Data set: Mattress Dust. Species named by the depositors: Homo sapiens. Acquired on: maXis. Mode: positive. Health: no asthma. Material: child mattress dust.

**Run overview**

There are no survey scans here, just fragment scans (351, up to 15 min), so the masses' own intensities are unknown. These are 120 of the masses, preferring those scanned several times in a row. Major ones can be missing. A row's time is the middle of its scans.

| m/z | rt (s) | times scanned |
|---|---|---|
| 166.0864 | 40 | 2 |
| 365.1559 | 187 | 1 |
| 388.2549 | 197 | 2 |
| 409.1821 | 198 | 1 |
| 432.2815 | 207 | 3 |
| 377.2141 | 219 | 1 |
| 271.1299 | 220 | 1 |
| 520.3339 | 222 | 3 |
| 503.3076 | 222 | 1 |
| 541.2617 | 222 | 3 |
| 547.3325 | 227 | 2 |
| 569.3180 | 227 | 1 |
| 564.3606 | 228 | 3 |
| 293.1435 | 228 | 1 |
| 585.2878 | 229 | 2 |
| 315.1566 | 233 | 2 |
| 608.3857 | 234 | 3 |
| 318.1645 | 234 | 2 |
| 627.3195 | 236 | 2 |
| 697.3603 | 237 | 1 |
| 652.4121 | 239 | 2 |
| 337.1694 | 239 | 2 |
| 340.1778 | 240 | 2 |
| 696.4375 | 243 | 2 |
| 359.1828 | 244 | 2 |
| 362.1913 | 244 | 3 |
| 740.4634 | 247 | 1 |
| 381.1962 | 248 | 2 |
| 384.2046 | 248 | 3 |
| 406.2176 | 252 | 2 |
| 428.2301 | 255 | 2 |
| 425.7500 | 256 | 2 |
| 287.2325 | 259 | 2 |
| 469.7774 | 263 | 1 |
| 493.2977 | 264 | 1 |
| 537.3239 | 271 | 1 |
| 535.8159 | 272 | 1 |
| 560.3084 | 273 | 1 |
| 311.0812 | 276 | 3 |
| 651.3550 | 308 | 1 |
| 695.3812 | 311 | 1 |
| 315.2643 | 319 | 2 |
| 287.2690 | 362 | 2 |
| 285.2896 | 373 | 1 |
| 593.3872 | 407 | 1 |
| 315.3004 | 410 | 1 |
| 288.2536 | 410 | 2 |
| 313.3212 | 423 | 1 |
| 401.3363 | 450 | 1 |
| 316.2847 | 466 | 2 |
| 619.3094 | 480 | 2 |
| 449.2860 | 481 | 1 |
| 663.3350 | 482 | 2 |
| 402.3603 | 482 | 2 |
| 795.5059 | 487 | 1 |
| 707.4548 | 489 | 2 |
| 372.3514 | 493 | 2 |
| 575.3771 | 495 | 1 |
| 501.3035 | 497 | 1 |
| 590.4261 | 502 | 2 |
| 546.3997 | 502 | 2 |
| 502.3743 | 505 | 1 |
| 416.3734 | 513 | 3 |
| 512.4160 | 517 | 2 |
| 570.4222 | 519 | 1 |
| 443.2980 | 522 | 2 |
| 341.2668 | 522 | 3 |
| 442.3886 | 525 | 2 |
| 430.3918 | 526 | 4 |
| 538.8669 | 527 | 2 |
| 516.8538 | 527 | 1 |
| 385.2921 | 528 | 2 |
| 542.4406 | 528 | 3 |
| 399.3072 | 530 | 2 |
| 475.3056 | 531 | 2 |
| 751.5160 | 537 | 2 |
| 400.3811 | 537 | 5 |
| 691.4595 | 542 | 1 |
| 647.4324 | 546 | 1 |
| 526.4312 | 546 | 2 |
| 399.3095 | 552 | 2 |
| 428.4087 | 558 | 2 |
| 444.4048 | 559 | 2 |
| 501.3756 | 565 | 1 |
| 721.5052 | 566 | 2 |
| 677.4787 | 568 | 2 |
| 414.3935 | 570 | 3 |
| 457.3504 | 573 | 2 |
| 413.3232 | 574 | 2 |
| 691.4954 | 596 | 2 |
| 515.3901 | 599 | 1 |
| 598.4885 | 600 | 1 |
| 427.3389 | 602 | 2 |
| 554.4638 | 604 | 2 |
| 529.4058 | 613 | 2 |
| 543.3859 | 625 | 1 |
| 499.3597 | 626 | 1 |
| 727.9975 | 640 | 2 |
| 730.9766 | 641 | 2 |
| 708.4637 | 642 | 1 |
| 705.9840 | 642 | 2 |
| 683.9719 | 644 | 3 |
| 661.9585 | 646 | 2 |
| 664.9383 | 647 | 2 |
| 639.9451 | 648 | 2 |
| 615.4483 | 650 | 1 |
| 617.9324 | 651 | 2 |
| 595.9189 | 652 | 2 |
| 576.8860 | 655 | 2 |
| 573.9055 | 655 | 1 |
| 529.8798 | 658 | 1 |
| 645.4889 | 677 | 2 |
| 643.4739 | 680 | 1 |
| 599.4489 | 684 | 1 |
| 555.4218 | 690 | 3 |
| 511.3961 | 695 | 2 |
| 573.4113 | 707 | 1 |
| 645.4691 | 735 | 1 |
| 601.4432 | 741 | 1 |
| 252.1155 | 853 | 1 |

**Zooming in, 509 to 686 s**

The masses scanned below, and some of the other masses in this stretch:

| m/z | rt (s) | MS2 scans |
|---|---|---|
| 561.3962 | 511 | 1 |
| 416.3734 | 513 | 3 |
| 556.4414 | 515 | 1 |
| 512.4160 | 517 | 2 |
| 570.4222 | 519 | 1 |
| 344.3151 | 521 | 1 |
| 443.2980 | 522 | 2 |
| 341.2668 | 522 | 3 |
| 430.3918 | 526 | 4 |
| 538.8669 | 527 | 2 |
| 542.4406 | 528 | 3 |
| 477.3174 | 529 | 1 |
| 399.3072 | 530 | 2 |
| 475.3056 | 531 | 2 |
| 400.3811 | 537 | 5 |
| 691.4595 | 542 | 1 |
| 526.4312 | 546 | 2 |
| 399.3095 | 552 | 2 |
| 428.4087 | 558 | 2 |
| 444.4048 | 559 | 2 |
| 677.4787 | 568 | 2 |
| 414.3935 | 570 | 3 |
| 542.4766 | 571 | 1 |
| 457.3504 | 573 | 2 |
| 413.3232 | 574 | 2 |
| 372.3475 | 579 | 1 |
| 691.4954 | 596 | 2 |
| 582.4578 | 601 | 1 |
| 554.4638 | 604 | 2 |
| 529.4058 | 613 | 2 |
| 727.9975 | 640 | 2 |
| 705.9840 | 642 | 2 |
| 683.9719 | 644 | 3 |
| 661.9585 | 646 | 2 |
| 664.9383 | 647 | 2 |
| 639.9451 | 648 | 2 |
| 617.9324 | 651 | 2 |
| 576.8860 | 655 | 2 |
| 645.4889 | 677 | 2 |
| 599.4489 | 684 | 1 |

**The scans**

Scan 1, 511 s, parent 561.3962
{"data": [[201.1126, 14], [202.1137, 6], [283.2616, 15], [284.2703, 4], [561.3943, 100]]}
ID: Tentatively Octaethylene glycol monododecyl ether, CCCCCCCCCCCCOCCOCCOCCOCCOCCOCCOCCOCCO or a related isomer (C28H58O9, [M+Na]+). This ion alone may not settle the call. (p = 0.54).
Peaks:
201.1126 = C10H17O4+
283.2616 = C18H35O2+
561.3943 = C28H58NaO9+ precursor

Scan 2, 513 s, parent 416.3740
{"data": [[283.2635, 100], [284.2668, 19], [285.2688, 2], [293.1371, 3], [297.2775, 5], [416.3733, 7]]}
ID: Tentative composition C24H50NO4+. (p = 0.71).
Peaks:
283.2635 = C18H35O2+
297.2775 = C19H37O2+
416.3733 = C24H50NO4+ precursor

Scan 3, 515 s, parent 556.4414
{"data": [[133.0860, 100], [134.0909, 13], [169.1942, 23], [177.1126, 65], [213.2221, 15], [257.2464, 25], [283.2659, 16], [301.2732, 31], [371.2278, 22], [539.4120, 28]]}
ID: Elutes with scan 1, and together they fit one molecule, C28H58O9, as [M+Na]+ there and [M+NH4]+ here. Tentatively Octaethylene glycol monododecyl ether, CCCCCCCCCCCCOCCOCCOCCOCCOCCOCCOCCOCCO or a related isomer (C28H58O9, [M+NH4]+). (p = 0.60). Class: Organooxygen compounds.
Peaks:
169.1942 = C12H25+
213.2221 = C14H29O+
257.2464 = C16H33O2+
283.2659 = C18H35O2+
301.2732 = C18H37O3+
371.2278 = C16H35O9+
539.4120 = C28H59O9+ loss of NH3

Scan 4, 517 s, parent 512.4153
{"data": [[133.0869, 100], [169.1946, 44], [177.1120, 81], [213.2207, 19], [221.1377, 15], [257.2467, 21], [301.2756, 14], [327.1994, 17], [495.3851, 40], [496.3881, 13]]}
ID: Tentatively Dodecylheptaglycol, CCCCCCCCCCCCOCCOCCOCCOCCOCCOCCOCCO or a related isomer (C26H54O8, [M+NH4]+). (p = 0.64).
Peaks:
169.1946 = C12H25+
213.2207 = C14H29O+
221.1377 = C10H21O5+
257.2467 = C16H33O2+
327.1994 = C14H31O8+
495.3851 = C26H55O8+ loss of NH3

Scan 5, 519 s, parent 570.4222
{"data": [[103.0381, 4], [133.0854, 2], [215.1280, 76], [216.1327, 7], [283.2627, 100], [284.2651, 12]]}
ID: Likely formula C28H56O10 ([M+NH4]+, ion C28H60NO10+). A better scan would help confirm this. (p = 0.80).
Peaks:
215.1280 = C11H19O4+
283.2627 = C18H35O2+

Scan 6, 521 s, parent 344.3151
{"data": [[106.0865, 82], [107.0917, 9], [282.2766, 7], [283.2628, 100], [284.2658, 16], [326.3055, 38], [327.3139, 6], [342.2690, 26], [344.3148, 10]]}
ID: Likely N,N-bis(2-hydroxyethyl)hexadecanamide, CCCCCCCCCCCCCCCC(=O)N(CCO)CCO or a close isomer (C20H41NO3, [M+H]+). (p = 0.74). Class: Fatty Acyls.
Peaks:
106.0865 = C4H12NO2+
282.2766 = C18H36NO+ loss of C2H6O2
283.2628 = C18H35O2+ loss of C2H7NO
326.3055 = C20H40NO2+ loss of H2O
344.3148 = C20H42NO3+ precursor

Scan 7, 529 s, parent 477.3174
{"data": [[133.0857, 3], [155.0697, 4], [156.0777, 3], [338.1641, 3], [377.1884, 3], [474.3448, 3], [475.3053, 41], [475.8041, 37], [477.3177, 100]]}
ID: Tentative composition C26H46NaO6+.

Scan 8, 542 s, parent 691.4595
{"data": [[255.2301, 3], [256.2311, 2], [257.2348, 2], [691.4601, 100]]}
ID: Ion formula C34H68NaO12+; adduct and structure open. This ion alone may not settle the call.

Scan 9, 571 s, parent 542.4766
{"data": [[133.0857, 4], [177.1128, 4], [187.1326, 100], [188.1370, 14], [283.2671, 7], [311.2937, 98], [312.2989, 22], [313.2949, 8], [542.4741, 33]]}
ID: Tentative composition C32H64NO5+.
Peaks:
187.1326 = C10H19O3+
311.2937 = C20H39O2+
542.4741 = C32H64NO5+ precursor

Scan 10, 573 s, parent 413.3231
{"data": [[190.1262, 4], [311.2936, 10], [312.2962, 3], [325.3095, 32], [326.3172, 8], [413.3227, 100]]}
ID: Tentatively 2-[2-[2-(2-tetradecoxyethoxy)ethoxy]ethoxy]ethanol, CCCCCCCCCCCCCCOCCOCCOCCOCCO or a related isomer (C22H46O5, [M+Na]+). This ion alone may not settle the call. (p = 0.50).
Peaks:
311.2936 = C20H39O2+
325.3095 = C21H41O2+
413.3227 = C22H46NaO5+ precursor

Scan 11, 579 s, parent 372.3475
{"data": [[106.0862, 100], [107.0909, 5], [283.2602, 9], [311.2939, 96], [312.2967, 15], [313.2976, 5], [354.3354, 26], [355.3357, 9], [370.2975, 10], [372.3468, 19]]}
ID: Likely N,N-bis(2-hydroxyethyl)octadecanamide, CCCCCCCCCCCCCCCCCC(=O)N(CCO)CCO or a close isomer (C22H45NO3, [M+H]+). (p = 0.72).
Peaks:
106.0862 = C4H12NO2+
283.2602 = C18H35O2+ loss of C4H11NO
311.2939 = C20H39O2+ loss of C2H7NO
354.3354 = C22H44NO2+ loss of H2O
372.3468 = C22H46NO3+ precursor

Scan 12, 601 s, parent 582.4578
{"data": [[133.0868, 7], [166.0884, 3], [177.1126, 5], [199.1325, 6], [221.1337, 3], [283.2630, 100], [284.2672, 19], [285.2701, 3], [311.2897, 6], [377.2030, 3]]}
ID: Likely CCCCCCCCCCCCCCCC(=O)OCCOCCOCCOCCOCCOCCOCCO or a close isomer (C30H60O9, [M+NH4]+). (p = 0.73).
Peaks:
199.1325 = C11H19O3+
283.2630 = C18H35O2+

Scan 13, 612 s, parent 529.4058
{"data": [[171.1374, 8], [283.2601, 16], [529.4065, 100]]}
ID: Tentatively CCCCCCCCCCCCCCCCOCCOCCOCCOCCOCCOCCO or a related isomer (C28H58O7, [M+Na]+). This ion alone may not settle the call. (p = 0.51).
Peaks:
171.1374 = C10H19O2+
283.2601 = C18H35O2+
529.4065 = C28H58NaO7+ precursor

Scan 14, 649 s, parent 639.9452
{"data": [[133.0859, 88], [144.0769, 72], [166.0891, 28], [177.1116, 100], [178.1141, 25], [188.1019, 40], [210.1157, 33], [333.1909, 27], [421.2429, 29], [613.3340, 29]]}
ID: No formula scored well. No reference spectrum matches.

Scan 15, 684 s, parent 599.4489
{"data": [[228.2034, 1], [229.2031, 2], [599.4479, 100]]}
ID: Ion formula C32H64NaO8+; adduct and structure open. This ion alone may not settle the call.

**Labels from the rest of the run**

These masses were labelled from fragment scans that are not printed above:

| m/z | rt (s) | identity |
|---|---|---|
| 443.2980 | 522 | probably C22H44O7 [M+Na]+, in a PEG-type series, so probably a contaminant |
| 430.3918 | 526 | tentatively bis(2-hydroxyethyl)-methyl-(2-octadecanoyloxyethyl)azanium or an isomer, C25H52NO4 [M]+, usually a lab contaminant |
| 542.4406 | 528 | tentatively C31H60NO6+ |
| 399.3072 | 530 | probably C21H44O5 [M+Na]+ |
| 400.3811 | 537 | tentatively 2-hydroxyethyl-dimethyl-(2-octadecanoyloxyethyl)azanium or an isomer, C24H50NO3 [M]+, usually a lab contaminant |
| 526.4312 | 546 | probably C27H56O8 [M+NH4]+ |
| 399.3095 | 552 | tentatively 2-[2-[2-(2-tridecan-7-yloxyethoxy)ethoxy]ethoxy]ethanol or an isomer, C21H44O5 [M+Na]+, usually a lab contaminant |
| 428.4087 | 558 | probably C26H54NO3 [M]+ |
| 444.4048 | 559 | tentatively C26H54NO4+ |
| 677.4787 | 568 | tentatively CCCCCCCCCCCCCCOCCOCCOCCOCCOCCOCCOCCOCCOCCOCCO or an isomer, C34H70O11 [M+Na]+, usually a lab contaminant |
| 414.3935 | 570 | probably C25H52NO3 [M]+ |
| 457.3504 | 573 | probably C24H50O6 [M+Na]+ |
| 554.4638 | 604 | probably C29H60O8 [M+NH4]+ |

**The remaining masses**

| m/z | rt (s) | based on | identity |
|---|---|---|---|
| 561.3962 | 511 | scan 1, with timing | probably [M+Na]+ of the molecule that gives 556.4414 (tentatively Octaethylene glycol monododecyl ether or an isomer), usually a lab contaminant |
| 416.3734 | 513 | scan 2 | tentatively C24H50NO4+ |
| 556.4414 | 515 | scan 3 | tentatively Octaethylene glycol monododecyl ether or an isomer, C28H58O9 [M+NH4]+, usually a lab contaminant |
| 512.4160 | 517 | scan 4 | tentatively Dodecylheptaglycol or an isomer, C26H54O8 [M+NH4]+, usually a lab contaminant |
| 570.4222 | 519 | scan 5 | probably C28H56O10 [M+NH4]+ |
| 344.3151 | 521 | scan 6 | likely N,N-bis(2-hydroxyethyl)hexadecanamide or an isomer, C20H41NO3 [M+H]+, usually a lab contaminant |
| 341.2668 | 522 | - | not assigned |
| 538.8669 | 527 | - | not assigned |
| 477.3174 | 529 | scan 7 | tentatively C26H46NaO6+ |
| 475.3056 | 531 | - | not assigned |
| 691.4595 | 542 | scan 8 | probably C34H68NaO12+, in a PEG-type series, so probably a contaminant |
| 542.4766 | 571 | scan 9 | tentatively C32H64NO5+ |
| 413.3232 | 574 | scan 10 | tentatively 2-[2-[2-(2-tetradecoxyethoxy)ethoxy]ethoxy]ethanol or an isomer, C22H46O5 [M+Na]+, usually a lab contaminant |
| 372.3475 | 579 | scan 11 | likely N,N-bis(2-hydroxyethyl)octadecanamide or an isomer, C22H45NO3 [M+H]+, usually a lab contaminant |
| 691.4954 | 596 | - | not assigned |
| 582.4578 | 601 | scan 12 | likely CCCCCCCCCCCCCCCC(=O)OCCOCCOCCOCCOCCOCCOCCO or an isomer, C30H60O9 [M+NH4]+, usually a lab contaminant |
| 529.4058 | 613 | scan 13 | tentatively CCCCCCCCCCCCCCCCOCCOCCOCCOCCOCCOCCO or an isomer, C28H58O7 [M+Na]+, usually a lab contaminant |
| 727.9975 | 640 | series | likely an ethoxylated polymer, one of a series 44.026 Da apart in neutral mass |
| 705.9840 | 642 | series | likely an ethoxylated polymer, one of a series 44.026 Da apart in neutral mass |
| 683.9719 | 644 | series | likely an ethoxylated polymer, one of a series 44.026 Da apart in neutral mass |
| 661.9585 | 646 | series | likely an ethoxylated polymer, one of a series 44.026 Da apart in neutral mass |
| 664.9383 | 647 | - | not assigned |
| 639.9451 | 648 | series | likely an ethoxylated polymer, one of a series 44.026 Da apart in neutral mass |
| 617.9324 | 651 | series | likely an ethoxylated polymer, one of a series 44.026 Da apart in neutral mass |
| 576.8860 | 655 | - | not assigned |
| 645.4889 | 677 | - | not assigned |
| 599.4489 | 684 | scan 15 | probably C32H64NaO8+ |

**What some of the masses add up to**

- At 515 s, 2 masses probably come from one molecule, tentatively Octaethylene glycol monododecyl ether or an isomer (C28H58O9), usually a lab contaminant: 556.4414 [M+NH4]+ and 561.3962 [M+Na]+.